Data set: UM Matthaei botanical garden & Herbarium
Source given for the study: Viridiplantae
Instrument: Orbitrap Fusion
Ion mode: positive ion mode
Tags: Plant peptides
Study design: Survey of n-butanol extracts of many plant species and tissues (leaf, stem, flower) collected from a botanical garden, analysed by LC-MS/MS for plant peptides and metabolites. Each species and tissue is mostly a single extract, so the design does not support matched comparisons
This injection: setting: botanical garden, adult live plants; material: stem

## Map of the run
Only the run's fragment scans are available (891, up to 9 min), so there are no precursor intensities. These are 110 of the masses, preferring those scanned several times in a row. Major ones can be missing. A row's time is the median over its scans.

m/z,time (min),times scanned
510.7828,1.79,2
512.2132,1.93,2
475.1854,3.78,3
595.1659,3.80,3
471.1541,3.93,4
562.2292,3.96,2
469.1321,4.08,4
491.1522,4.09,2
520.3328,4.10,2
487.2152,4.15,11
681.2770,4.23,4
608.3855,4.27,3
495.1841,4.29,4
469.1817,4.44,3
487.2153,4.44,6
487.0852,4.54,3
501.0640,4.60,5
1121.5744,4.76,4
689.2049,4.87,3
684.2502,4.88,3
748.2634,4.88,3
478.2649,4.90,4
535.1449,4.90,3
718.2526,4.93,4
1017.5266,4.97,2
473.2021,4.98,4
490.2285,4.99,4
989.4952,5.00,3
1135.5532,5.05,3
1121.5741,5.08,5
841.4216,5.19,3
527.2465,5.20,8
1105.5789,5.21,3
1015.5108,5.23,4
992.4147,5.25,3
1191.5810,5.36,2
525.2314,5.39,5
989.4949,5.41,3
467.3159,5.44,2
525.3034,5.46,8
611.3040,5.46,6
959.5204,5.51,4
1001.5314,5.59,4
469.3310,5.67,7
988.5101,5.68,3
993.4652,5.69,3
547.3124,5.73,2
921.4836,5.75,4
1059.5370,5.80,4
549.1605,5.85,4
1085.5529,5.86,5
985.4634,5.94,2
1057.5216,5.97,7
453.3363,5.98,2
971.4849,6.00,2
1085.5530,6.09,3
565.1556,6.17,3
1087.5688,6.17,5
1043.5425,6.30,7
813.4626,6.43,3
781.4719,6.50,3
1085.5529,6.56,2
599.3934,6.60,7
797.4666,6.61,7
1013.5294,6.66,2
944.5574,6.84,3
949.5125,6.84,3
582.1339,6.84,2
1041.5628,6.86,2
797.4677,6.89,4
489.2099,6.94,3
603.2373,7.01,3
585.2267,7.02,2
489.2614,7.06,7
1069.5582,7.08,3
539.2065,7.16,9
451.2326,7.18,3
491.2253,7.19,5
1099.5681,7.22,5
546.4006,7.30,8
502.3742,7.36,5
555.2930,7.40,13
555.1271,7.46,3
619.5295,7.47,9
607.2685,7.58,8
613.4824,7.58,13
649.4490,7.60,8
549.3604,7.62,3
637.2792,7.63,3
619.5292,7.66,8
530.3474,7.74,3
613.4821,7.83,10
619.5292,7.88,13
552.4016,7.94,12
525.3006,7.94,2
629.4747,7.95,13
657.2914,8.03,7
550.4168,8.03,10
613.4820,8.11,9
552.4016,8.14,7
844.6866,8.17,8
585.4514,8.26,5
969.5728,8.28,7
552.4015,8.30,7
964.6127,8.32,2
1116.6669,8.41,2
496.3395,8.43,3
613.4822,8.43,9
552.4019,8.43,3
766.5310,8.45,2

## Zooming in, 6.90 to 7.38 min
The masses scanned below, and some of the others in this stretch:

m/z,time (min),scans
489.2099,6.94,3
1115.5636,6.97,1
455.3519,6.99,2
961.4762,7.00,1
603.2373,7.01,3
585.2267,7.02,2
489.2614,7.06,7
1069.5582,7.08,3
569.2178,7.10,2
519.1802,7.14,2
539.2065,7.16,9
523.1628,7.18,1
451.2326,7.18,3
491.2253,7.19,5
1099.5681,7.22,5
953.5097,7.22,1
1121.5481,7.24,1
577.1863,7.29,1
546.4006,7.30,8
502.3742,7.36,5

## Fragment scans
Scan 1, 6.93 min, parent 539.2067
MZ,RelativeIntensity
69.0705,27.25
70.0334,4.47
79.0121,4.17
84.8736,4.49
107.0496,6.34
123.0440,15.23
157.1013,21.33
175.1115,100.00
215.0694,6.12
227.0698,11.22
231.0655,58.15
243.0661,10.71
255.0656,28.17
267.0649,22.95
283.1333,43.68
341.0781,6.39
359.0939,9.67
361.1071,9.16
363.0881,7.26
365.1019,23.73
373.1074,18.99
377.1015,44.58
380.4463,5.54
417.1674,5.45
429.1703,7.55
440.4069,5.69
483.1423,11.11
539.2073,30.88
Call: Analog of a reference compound (Oc1ccc(C2Oc3cc(O)ccc3C3C(c4cc(O)cc(O)c4)c4c(O)cc(O)cc4C23)cc1); mass difference +68.0626, +C5H8. Ion C33H31O7+, neutral C33H30O7. The link is tentative.
Fragment ions:
539.2073 C33H31O7+ (precursor)
429.1703 C27H25O5+
377.1015 C22H17O6+
365.1019 C21H17O6+
361.1071 C22H17O5+
283.1333 C18H19O3+
267.0649 C16H11O4+
255.0656 C15H11O4+
243.0661 C14H11O4+
231.0655 C13H11O4+
227.0698 C14H11O3+
215.0694 C13H11O3+
175.1115 C12H15O+
123.0440 C7H7O2+
107.0496 C7H7O+

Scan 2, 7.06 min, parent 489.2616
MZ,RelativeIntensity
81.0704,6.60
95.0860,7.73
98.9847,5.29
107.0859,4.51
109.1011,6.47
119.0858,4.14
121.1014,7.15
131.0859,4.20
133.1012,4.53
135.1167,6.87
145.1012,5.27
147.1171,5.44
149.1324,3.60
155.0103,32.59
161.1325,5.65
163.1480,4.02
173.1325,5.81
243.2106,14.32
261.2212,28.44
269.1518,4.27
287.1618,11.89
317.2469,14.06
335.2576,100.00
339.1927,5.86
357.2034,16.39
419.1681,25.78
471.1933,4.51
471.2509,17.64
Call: Best ion formula, uncertain: C24H42O8P+. (p = 0.79). Class: Glycerophospholipids.
Fragment ions:
471.2509 C24H40O7P+ (loss of H2O)
357.2034 C15H34O7P+
339.1927 C15H32O6P+
335.2576 C21H35O3+
317.2469 C21H33O2+
287.1618 C11H28O6P+
269.1518 C11H26O5P+
261.2212 C18H29O+
243.2106 C18H27+
173.1325 C13H17+
163.1480 C12H19+
161.1325 C12H17+
155.0103 C3H8O5P+
147.1171 C11H15+
145.1012 C11H13+
135.1167 C10H15+
133.1012 C10H13+
131.0859 C10H11+
121.1014 C9H13+
119.0858 C9H11+
109.1011 C8H13+
107.0859 C8H11+
98.9847 H4O4P+
95.0860 C7H11+
81.0704 C6H9+

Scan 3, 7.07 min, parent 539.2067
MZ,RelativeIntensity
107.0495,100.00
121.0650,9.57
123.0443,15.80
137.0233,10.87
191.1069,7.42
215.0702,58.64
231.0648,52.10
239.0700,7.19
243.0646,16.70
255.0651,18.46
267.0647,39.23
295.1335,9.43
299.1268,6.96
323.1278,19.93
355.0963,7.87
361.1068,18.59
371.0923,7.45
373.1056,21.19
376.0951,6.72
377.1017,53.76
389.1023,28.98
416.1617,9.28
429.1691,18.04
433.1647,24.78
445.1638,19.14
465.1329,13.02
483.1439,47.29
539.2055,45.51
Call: C33H31O7+; most likely C33H30O7 as [M+H]+. No structure assigned. (p = 0.96).
Fragment ions:
539.2055 C33H31O7+ (precursor)
483.1439 C29H23O7+ (loss of C4H8)
465.1329 C29H21O6+ (loss of C4H10O)
445.1638 C27H25O6+ (loss of C6H6O)
433.1647 C26H25O6+
429.1691 C27H25O5+
389.1023 C23H17O6+
377.1017 C22H17O6+
373.1056 C23H17O5+
371.0923 C23H15O5+
361.1068 C22H17O5+
355.0963 C23H15O4+
323.1278 C20H19O4+
299.1268 C18H19O4+
295.1335 C19H19O3+
267.0647 C16H11O4+
255.0651 C15H11O4+
243.0646 C14H11O4+
239.0700 C15H11O3+
231.0648 C13H11O4+
215.0702 C13H11O3+
191.1069 C12H15O2+
137.0233 C7H5O3+
123.0443 C7H7O2+
121.0650 C8H9O+
107.0495 C7H7O+

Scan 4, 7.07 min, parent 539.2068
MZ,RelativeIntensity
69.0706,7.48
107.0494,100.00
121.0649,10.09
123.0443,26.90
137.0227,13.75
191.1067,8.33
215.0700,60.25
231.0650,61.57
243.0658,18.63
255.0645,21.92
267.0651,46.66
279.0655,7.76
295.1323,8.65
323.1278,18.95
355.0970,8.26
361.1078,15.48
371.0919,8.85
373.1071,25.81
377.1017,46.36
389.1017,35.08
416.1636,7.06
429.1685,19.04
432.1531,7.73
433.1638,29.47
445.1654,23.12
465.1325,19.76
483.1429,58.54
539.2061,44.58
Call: C33H31O7+; most likely C33H30O7 as [M+H]+. No structure assigned. (p = 0.96).
Fragment ions:
539.2061 C33H31O7+ (precursor)
483.1429 C29H23O7+ (loss of C4H8)
465.1325 C29H21O6+ (loss of C4H10O)
445.1654 C27H25O6+ (loss of C6H6O)
433.1638 C26H25O6+
429.1685 C27H25O5+
389.1017 C23H17O6+
377.1017 C22H17O6+
373.1071 C23H17O5+
371.0919 C23H15O5+
361.1078 C22H17O5+
355.0970 C23H15O4+
323.1278 C20H19O4+
295.1323 C19H19O3+
279.0655 C17H11O4+
267.0651 C16H11O4+
255.0645 C15H11O4+
243.0658 C14H11O4+
231.0650 C13H11O4+
215.0700 C13H11O3+
191.1067 C12H15O2+
137.0227 C7H5O3+
123.0443 C7H7O2+
121.0649 C8H9O+
107.0494 C7H7O+
69.0706 C5H9+

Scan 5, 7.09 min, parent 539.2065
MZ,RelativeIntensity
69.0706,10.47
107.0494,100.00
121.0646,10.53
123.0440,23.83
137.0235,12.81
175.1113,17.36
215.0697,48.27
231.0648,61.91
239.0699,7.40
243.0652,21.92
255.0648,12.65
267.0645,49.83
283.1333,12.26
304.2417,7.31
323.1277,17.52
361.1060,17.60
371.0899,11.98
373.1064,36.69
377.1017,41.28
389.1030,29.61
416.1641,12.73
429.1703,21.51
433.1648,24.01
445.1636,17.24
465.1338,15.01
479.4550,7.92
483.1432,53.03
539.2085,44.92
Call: C33H31O7+; most likely C33H30O7 as [M+H]+. No structure assigned. (p = 0.95).
Fragment ions:
539.2085 C33H31O7+ (precursor)
483.1432 C29H23O7+ (loss of C4H8)
465.1338 C29H21O6+ (loss of C4H10O)
445.1636 C27H25O6+ (loss of C6H6O)
433.1648 C26H25O6+
429.1703 C27H25O5+
416.1641 C26H24O5+•
389.1030 C23H17O6+
377.1017 C22H17O6+
373.1064 C23H17O5+
371.0899 C23H15O5+
361.1060 C22H17O5+
323.1277 C20H19O4+
283.1333 C18H19O3+
267.0645 C16H11O4+
255.0648 C15H11O4+
243.0652 C14H11O4+
239.0699 C15H11O3+
231.0648 C13H11O4+
215.0697 C13H11O3+
175.1113 C12H15O+
137.0235 C7H5O3+
123.0440 C7H7O2+
121.0646 C8H9O+
107.0494 C7H7O+
69.0706 C5H9+

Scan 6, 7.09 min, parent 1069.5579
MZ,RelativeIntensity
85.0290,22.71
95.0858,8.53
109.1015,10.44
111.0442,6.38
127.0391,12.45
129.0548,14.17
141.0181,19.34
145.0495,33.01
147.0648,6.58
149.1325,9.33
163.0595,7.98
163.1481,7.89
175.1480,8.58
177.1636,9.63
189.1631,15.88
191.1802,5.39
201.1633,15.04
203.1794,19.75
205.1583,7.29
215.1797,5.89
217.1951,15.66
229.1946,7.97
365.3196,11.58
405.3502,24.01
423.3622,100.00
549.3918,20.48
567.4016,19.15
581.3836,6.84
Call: Best ion formula, uncertain: C54H85O21+. Another ion of the same compound would help confirm this. (p = 0.88).
Fragment ions:
423.3622 C30H47O+
405.3502 C30H45+
365.3196 C27H41+
229.1946 C17H25+
217.1951 C16H25+
215.1797 C16H23+
205.1583 C14H21O+
203.1794 C15H23+
201.1633 C15H21+
191.1802 C14H23+
189.1631 C14H21+
177.1636 C13H21+
175.1480 C13H19+
163.1481 C12H19+
163.0595 C6H11O5+
149.1325 C11H17+
147.0648 C6H11O4+
145.0495 C6H9O4+
141.0181 C6H5O4+
129.0548 C6H9O3+
127.0391 C6H7O3+
111.0442 C6H7O2+
109.1015 C8H13+
95.0858 C7H11+
85.0290 C4H5O2+

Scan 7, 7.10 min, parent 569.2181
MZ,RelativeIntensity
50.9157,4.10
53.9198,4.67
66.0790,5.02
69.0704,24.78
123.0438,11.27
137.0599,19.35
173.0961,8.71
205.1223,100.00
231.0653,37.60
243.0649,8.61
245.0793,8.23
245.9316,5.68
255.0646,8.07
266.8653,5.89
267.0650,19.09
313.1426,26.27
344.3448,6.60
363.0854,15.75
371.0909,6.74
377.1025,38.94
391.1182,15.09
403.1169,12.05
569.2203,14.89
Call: Best ion formula, uncertain: C34H33O8+. (p = 0.84).
Fragment ions:
569.2203 C34H33O8+ (precursor)
403.1169 C24H19O6+
391.1182 C23H19O6+
377.1025 C22H17O6+
371.0909 C23H15O5+
363.0854 C21H15O6+
313.1426 C19H21O4+
267.0650 C16H11O4+
255.0646 C15H11O4+
243.0649 C14H11O4+
231.0653 C13H11O4+
205.1223 C13H17O2+
173.0961 C12H13O+
137.0599 C8H9O2+
123.0438 C7H7O2+
69.0704 C5H9+

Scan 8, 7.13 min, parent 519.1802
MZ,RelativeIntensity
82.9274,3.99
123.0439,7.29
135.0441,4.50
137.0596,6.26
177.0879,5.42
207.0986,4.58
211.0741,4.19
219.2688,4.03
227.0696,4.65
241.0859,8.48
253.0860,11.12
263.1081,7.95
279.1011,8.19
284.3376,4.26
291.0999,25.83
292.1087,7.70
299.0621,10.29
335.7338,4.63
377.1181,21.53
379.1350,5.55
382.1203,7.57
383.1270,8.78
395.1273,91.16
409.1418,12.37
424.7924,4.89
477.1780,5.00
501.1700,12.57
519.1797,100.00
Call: Mass differences fit H2O to 501.1700. Candidate ion formulas, none certain: C19H32N2NaO13+ 0.74; C25H31N2O8S+ 0.23. If right, neutral C19H32N2O13, [M+Na]+. If C19H32N2NaO13+: fragment formulas: 501.1700 C19H30N2NaO12+, 409.1418 C13H26N2NaO11+, 395.1273 C12H24N2NaO11+, 383.1270 C11H24N2NaO11+, 299.0621 C9H15O11+, 279.1011 C18H15O3+, 263.1081 C18H15O2+, 253.0860 C16H13O3+, 241.0859 C15H13O3+, 227.0696 C14H11O3+, 137.0596 C8H9O2+, 135.0441 C8H7O2+, 123.0439 C7H7O2+. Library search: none.

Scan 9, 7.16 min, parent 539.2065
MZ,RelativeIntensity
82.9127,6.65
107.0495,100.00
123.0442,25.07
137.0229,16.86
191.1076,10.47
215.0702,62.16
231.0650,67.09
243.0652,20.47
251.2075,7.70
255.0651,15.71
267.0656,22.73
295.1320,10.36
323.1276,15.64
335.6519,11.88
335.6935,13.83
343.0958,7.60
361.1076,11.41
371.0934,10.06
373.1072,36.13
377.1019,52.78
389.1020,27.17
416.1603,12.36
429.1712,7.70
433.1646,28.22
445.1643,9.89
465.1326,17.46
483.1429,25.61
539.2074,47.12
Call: C33H31O7+; most likely C33H30O7 as [M+H]+. No structure assigned. (p = 0.95).
Fragment ions:
539.2074 C33H31O7+ (precursor)
483.1429 C29H23O7+ (loss of C4H8)
465.1326 C29H21O6+ (loss of C4H10O)
445.1643 C27H25O6+ (loss of C6H6O)
433.1646 C26H25O6+
429.1712 C27H25O5+
416.1603 C26H24O5+•
389.1020 C23H17O6+
377.1019 C22H17O6+
373.1072 C23H17O5+
371.0934 C23H15O5+
361.1076 C22H17O5+
343.0958 C22H15O4+
323.1276 C20H19O4+
295.1320 C19H19O3+
267.0656 C16H11O4+
255.0651 C15H11O4+
243.0652 C14H11O4+
231.0650 C13H11O4+
215.0702 C13H11O3+
191.1076 C12H15O2+
137.0229 C7H5O3+
123.0442 C7H7O2+
107.0495 C7H7O+

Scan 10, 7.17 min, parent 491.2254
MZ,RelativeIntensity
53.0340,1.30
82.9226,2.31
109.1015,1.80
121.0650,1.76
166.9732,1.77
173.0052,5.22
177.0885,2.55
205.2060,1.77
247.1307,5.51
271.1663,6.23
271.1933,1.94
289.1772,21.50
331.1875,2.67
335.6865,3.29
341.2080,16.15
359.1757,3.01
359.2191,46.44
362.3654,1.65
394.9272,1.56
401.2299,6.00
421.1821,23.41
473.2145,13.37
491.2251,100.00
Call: C24H36NaO9+; most likely C24H36O9 as [M+Na]+. No structure assigned. (p = 0.97).
Fragment ions:
491.2251 C24H36NaO9+ (precursor)
473.2145 C24H34NaO8+ (loss of H2O)
421.1821 C20H30NaO8+ (loss of C4H6O)
401.2299 C22H34NaO5+ (loss of C2H2O4)
359.2191 C20H32NaO4+
341.2080 C20H30NaO3+
331.1875 C18H28NaO4+
289.1772 C16H26NaO3+
271.1663 C16H24NaO2+
247.1307 C13H20NaO3+
177.0885 C9H14NaO2+
173.0052 C4H6NaO6+

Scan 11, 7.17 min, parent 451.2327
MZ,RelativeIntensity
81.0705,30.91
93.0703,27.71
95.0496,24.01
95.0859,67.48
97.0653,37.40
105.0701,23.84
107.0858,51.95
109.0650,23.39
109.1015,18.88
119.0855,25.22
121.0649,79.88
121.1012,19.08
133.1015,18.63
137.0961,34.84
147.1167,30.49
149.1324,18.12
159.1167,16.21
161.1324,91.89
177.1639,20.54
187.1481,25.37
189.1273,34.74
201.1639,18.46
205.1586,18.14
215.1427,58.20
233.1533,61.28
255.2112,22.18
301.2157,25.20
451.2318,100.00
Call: The ion is C24H35O8+. (p = 0.99). Class: Prenol lipids.
Fragment ions:
451.2318 C24H35O8+ (precursor)
301.2157 C20H29O2+
255.2112 C19H27+
233.1533 C15H21O2+
215.1427 C15H19O+
205.1586 C14H21O+
201.1639 C15H21+
189.1273 C13H17O+
187.1481 C14H19+
177.1639 C13H21+
161.1324 C12H17+
159.1167 C12H15+
149.1324 C11H17+
147.1167 C11H15+
137.0961 C9H13O+
133.1015 C10H13+
121.1012 C9H13+
121.0649 C8H9O+
119.0855 C9H11+
109.1015 C8H13+
109.0650 C7H9O+
107.0858 C8H11+
105.0701 C8H9+
97.0653 C6H9O+
95.0859 C7H11+
95.0496 C6H7O+
93.0703 C7H9+
81.0705 C6H9+

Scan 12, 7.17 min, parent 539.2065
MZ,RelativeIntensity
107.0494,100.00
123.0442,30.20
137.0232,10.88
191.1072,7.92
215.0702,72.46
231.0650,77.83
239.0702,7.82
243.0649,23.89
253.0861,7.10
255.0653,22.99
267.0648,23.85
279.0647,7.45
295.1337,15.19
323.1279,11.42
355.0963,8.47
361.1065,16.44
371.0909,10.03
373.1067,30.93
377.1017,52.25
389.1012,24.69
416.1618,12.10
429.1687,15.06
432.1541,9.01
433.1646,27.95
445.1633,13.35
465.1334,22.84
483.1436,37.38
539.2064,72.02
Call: C33H31O7+; most likely C33H30O7 as [M+H]+. No structure assigned. (p = 0.96).
Fragment ions:
539.2064 C33H31O7+ (precursor)
483.1436 C29H23O7+ (loss of C4H8)
465.1334 C29H21O6+ (loss of C4H10O)
445.1633 C27H25O6+ (loss of C6H6O)
433.1646 C26H25O6+
429.1687 C27H25O5+
416.1618 C26H24O5+•
389.1012 C23H17O6+
377.1017 C22H17O6+
373.1067 C23H17O5+
371.0909 C23H15O5+
361.1065 C22H17O5+
355.0963 C23H15O4+
323.1279 C20H19O4+
295.1337 C19H19O3+
279.0647 C17H11O4+
267.0648 C16H11O4+
255.0653 C15H11O4+
253.0861 C16H13O3+
243.0649 C14H11O4+
239.0702 C15H11O3+
231.0650 C13H11O4+
215.0702 C13H11O3+
191.1072 C12H15O2+
137.0232 C7H5O3+
123.0442 C7H7O2+
107.0494 C7H7O+

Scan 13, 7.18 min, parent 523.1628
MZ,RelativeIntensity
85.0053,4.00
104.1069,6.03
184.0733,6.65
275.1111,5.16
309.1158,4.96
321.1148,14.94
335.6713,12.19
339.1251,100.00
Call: Small ions: 104.1069 C5H14NO+. No formula scored well. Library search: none.

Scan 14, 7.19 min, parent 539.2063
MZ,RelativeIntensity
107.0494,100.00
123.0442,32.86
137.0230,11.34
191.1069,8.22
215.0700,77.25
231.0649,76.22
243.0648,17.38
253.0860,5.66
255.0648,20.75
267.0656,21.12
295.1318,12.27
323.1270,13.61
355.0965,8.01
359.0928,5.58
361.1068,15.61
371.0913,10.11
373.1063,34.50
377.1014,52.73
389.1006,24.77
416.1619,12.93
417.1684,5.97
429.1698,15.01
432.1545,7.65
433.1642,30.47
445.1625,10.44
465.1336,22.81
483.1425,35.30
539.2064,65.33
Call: C33H31O7+; most likely C33H30O7 as [M+H]+. No structure assigned. (p = 0.96).
Fragment ions:
539.2064 C33H31O7+ (precursor)
483.1425 C29H23O7+ (loss of C4H8)
465.1336 C29H21O6+ (loss of C4H10O)
433.1642 C26H25O6+
429.1698 C27H25O5+
417.1684 C26H25O5+
416.1619 C26H24O5+•
389.1006 C23H17O6+
377.1014 C22H17O6+
373.1063 C23H17O5+
371.0913 C23H15O5+
361.1068 C22H17O5+
359.0928 C22H15O5+
355.0965 C23H15O4+
323.1270 C20H19O4+
295.1318 C19H19O3+
267.0656 C16H11O4+
255.0648 C15H11O4+
253.0860 C16H13O3+
243.0648 C14H11O4+
231.0649 C13H11O4+
215.0700 C13H11O3+
191.1069 C12H15O2+
137.0230 C7H5O3+
123.0442 C7H7O2+
107.0494 C7H7O+

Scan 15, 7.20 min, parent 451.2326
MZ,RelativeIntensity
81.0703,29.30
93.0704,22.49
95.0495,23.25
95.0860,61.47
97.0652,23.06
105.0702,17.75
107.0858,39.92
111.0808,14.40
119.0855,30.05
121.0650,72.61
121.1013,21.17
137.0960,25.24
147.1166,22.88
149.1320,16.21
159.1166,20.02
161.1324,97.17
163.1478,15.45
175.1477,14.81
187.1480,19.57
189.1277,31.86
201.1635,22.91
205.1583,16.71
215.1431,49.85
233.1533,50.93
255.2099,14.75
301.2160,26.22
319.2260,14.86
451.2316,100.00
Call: The ion is C24H35O8+. (p = 0.99).
Fragment ions:
451.2316 C24H35O8+ (precursor)
319.2260 C20H31O3+
301.2160 C20H29O2+
255.2099 C19H27+
233.1533 C15H21O2+
215.1431 C15H19O+
205.1583 C14H21O+
201.1635 C15H21+
189.1277 C13H17O+
187.1480 C14H19+
175.1477 C13H19+
163.1478 C12H19+
161.1324 C12H17+
159.1166 C12H15+
149.1320 C11H17+
147.1166 C11H15+
137.0960 C9H13O+
121.1013 C9H13+
121.0650 C8H9O+
119.0855 C9H11+
111.0808 C7H11O+
107.0858 C8H11+
105.0702 C8H9+
97.0652 C6H9O+
95.0860 C7H11+
95.0495 C6H7O+
93.0704 C7H9+
81.0703 C6H9+

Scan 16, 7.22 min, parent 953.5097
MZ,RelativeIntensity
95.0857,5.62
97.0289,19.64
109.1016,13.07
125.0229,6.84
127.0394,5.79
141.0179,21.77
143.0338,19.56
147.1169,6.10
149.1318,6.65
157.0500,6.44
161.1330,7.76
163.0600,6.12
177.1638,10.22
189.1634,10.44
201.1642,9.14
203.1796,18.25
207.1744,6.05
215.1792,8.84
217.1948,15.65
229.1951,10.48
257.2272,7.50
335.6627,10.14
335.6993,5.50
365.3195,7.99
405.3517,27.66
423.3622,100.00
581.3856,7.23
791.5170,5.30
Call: The ion is C49H77O18+. (p = 0.91).
Fragment ions:
581.3856 C36H53O6+
423.3622 C30H47O+
405.3517 C30H45+
365.3195 C27H41+
257.2272 C19H29+
229.1951 C17H25+
217.1948 C16H25+
215.1792 C16H23+
207.1744 C14H23O+
203.1796 C15H23+
201.1642 C15H21+
189.1634 C14H21+
177.1638 C13H21+
163.0600 C6H11O5+
161.1330 C12H17+
157.0500 C7H9O4+
149.1318 C11H17+
147.1169 C11H15+
143.0338 C6H7O4+
141.0179 C6H5O4+
127.0394 C6H7O3+
125.0229 C6H5O3+
109.1016 C8H13+
97.0289 C5H5O2+
95.0857 C7H11+

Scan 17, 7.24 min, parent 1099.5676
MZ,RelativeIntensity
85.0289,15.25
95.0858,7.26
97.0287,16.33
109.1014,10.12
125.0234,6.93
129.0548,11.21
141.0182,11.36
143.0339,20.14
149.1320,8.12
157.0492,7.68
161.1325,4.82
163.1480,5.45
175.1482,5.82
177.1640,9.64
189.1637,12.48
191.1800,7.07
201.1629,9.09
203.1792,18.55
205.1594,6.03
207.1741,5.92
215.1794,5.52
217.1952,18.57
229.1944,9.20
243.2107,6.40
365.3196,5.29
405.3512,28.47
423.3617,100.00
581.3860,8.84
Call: Best ion formula, uncertain: C55H87O22+. (p = 0.86).
Fragment ions:
423.3617 C30H47O+
405.3512 C30H45+
365.3196 C27H41+
243.2107 C18H27+
229.1944 C17H25+
217.1952 C16H25+
215.1794 C16H23+
207.1741 C14H23O+
205.1594 C14H21O+
203.1792 C15H23+
201.1629 C15H21+
191.1800 C14H23+
189.1637 C14H21+
177.1640 C13H21+
175.1482 C13H19+
163.1480 C12H19+
161.1325 C12H17+
157.0492 C7H9O4+
149.1320 C11H17+
143.0339 C6H7O4+
141.0182 C6H5O4+
129.0548 C6H9O3+
125.0234 C6H5O3+
109.1014 C8H13+
97.0287 C5H5O2+
95.0858 C7H11+
85.0289 C4H5O2+

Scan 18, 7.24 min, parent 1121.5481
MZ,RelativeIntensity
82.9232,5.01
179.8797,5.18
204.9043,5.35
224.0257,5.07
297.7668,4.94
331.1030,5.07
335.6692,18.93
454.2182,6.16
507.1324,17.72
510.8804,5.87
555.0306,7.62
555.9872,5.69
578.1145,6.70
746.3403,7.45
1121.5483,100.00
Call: Best ion formula, uncertain: C55H86NaO22+. Another ion of the same compound would help confirm this.

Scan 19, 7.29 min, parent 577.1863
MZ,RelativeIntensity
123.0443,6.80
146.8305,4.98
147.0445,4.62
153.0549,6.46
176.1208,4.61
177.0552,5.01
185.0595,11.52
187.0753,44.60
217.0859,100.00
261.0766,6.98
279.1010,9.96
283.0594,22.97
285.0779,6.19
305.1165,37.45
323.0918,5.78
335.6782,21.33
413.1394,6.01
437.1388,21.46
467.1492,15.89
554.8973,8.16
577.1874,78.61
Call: Small ions: 153.0549 C8H9O3+, 123.0443 C7H7O2+. Candidate ion formulas, none certain: C35H29O8+ 0.43; C23H33N2O15+ 0.17. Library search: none.

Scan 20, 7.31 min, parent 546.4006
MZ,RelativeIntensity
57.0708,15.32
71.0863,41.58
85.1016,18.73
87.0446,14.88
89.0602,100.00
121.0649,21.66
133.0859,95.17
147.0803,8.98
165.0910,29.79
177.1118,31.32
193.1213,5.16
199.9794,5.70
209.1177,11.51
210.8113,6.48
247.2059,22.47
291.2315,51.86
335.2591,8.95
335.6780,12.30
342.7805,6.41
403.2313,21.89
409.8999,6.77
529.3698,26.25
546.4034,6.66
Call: Tentatively CCCCCCCCCc1ccc(OCCOCCOCCOCCOCCOCCOCCO)cc1 or a related isomer (C29H52O8, [M+NH4]+). (p = 0.52). Class: Benzene and substituted derivatives.
Possible structures for C29H52O8 [M+NH4]+ (probability):
CCCCCCCCCc1ccc(OCCOCCOCCOCCOCCOCCOCCO)cc1, p=0.21
CCCCCCC(C)(C)c1ccc(OCCOCCOCCOCCOCCOCCOCCO)cc1, p=0.18
not listed, p=0.61
Fragment ions:
546.4034 C29H56NO8+ (precursor)
403.2313 C20H35O8+
291.2315 C19H31O2+
247.2059 C17H27O+
209.1177 C12H17O3+
165.0910 C10H13O2+
147.0803 C10H11O+
121.0649 C8H9O+
87.0446 C4H7O2+
85.1016 C6H13+
71.0863 C5H11+
57.0708 C4H9+

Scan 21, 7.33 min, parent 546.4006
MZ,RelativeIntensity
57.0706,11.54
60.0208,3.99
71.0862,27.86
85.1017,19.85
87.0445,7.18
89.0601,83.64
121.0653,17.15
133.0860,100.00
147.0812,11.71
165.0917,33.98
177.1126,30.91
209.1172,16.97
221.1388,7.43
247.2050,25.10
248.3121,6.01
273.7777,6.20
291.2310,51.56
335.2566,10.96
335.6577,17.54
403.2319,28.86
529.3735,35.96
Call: Tentatively CCCCCCCCCc1ccc(OCCOCCOCCOCCOCCOCCOCCO)cc1 or a related isomer (C29H52O8, [M+NH4]+). (p = 0.52).
Possible structures for C29H52O8 [M+NH4]+ (probability):
CCCCCCCCCc1ccc(OCCOCCOCCOCCOCCOCCOCCO)cc1, p=0.22
CCCCCCC(C)(C)c1ccc(OCCOCCOCCOCCOCCOCCOCCO)cc1, p=0.18
not listed, p=0.60
Fragment ions:
529.3735 C29H53O8+ (loss of NH3)
403.2319 C20H35O8+
291.2310 C19H31O2+
247.2050 C17H27O+
209.1172 C12H17O3+
165.0917 C10H13O2+
147.0812 C10H11O+
121.0653 C8H9O+
87.0445 C4H7O2+
85.1017 C6H13+
71.0862 C5H11+
57.0706 C4H9+

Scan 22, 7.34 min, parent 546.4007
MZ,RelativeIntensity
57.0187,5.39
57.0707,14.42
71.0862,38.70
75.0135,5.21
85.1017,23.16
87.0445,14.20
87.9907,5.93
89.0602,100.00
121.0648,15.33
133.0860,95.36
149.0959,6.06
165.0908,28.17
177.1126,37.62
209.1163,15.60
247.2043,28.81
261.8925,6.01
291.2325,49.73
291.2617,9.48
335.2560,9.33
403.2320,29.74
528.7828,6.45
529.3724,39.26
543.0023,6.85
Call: Tentatively CCCCCCCCCc1ccc(OCCOCCOCCOCCOCCOCCOCCO)cc1 (C29H52O8, [M+NH4]+). (p = 0.55).
Possible structures for C29H52O8 [M+NH4]+ (probability):
CCCCCCCCCc1ccc(OCCOCCOCCOCCOCCOCCOCCO)cc1, p=0.55
CCCCCCC(C)(C)c1ccc(OCCOCCOCCOCCOCCOCCOCCO)cc1, p=0.09
CCC(C)CCC(CC)c1ccc(OCCOCCOCCOCCOCCOCCOCCO)cc1, p=0.04
not listed, p=0.32
Fragment ions:
529.3724 C29H53O8+ (loss of NH3)
403.2320 C20H35O8+
291.2325 C19H31O2+
165.0908 C10H13O2+
149.0959 C10H13O+
121.0648 C8H9O+
87.0445 C4H7O2+
85.1017 C6H13+
71.0862 C5H11+
57.0707 C4H9+

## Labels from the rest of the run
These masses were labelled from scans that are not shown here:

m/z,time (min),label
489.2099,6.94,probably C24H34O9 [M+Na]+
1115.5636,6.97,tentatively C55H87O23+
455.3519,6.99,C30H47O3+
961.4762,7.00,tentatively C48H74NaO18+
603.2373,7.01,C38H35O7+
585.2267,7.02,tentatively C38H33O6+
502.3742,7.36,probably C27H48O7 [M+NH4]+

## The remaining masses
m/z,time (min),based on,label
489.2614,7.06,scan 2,tentatively C24H42O8P+
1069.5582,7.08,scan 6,tentatively C54H85O21+
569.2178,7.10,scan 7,tentatively C34H33O8+
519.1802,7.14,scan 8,unknown
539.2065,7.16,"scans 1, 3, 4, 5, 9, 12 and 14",probably C33H30O7 [M+H]+
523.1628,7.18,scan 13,unknown
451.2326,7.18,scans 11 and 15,C24H35O8+
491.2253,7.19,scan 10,probably C24H36O9 [M+Na]+
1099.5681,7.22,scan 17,tentatively C55H87O22+
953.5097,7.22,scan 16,C49H77O18+
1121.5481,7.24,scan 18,tentatively C55H86NaO22+
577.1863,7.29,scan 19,unknown
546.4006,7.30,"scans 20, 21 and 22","tentatively CCCCCCCCCc1ccc(OCCOCCOCCOCCOCCOCCOCCO)cc1 or an isomer, C29H52O8 [M+NH4]+, usually a lab contaminant"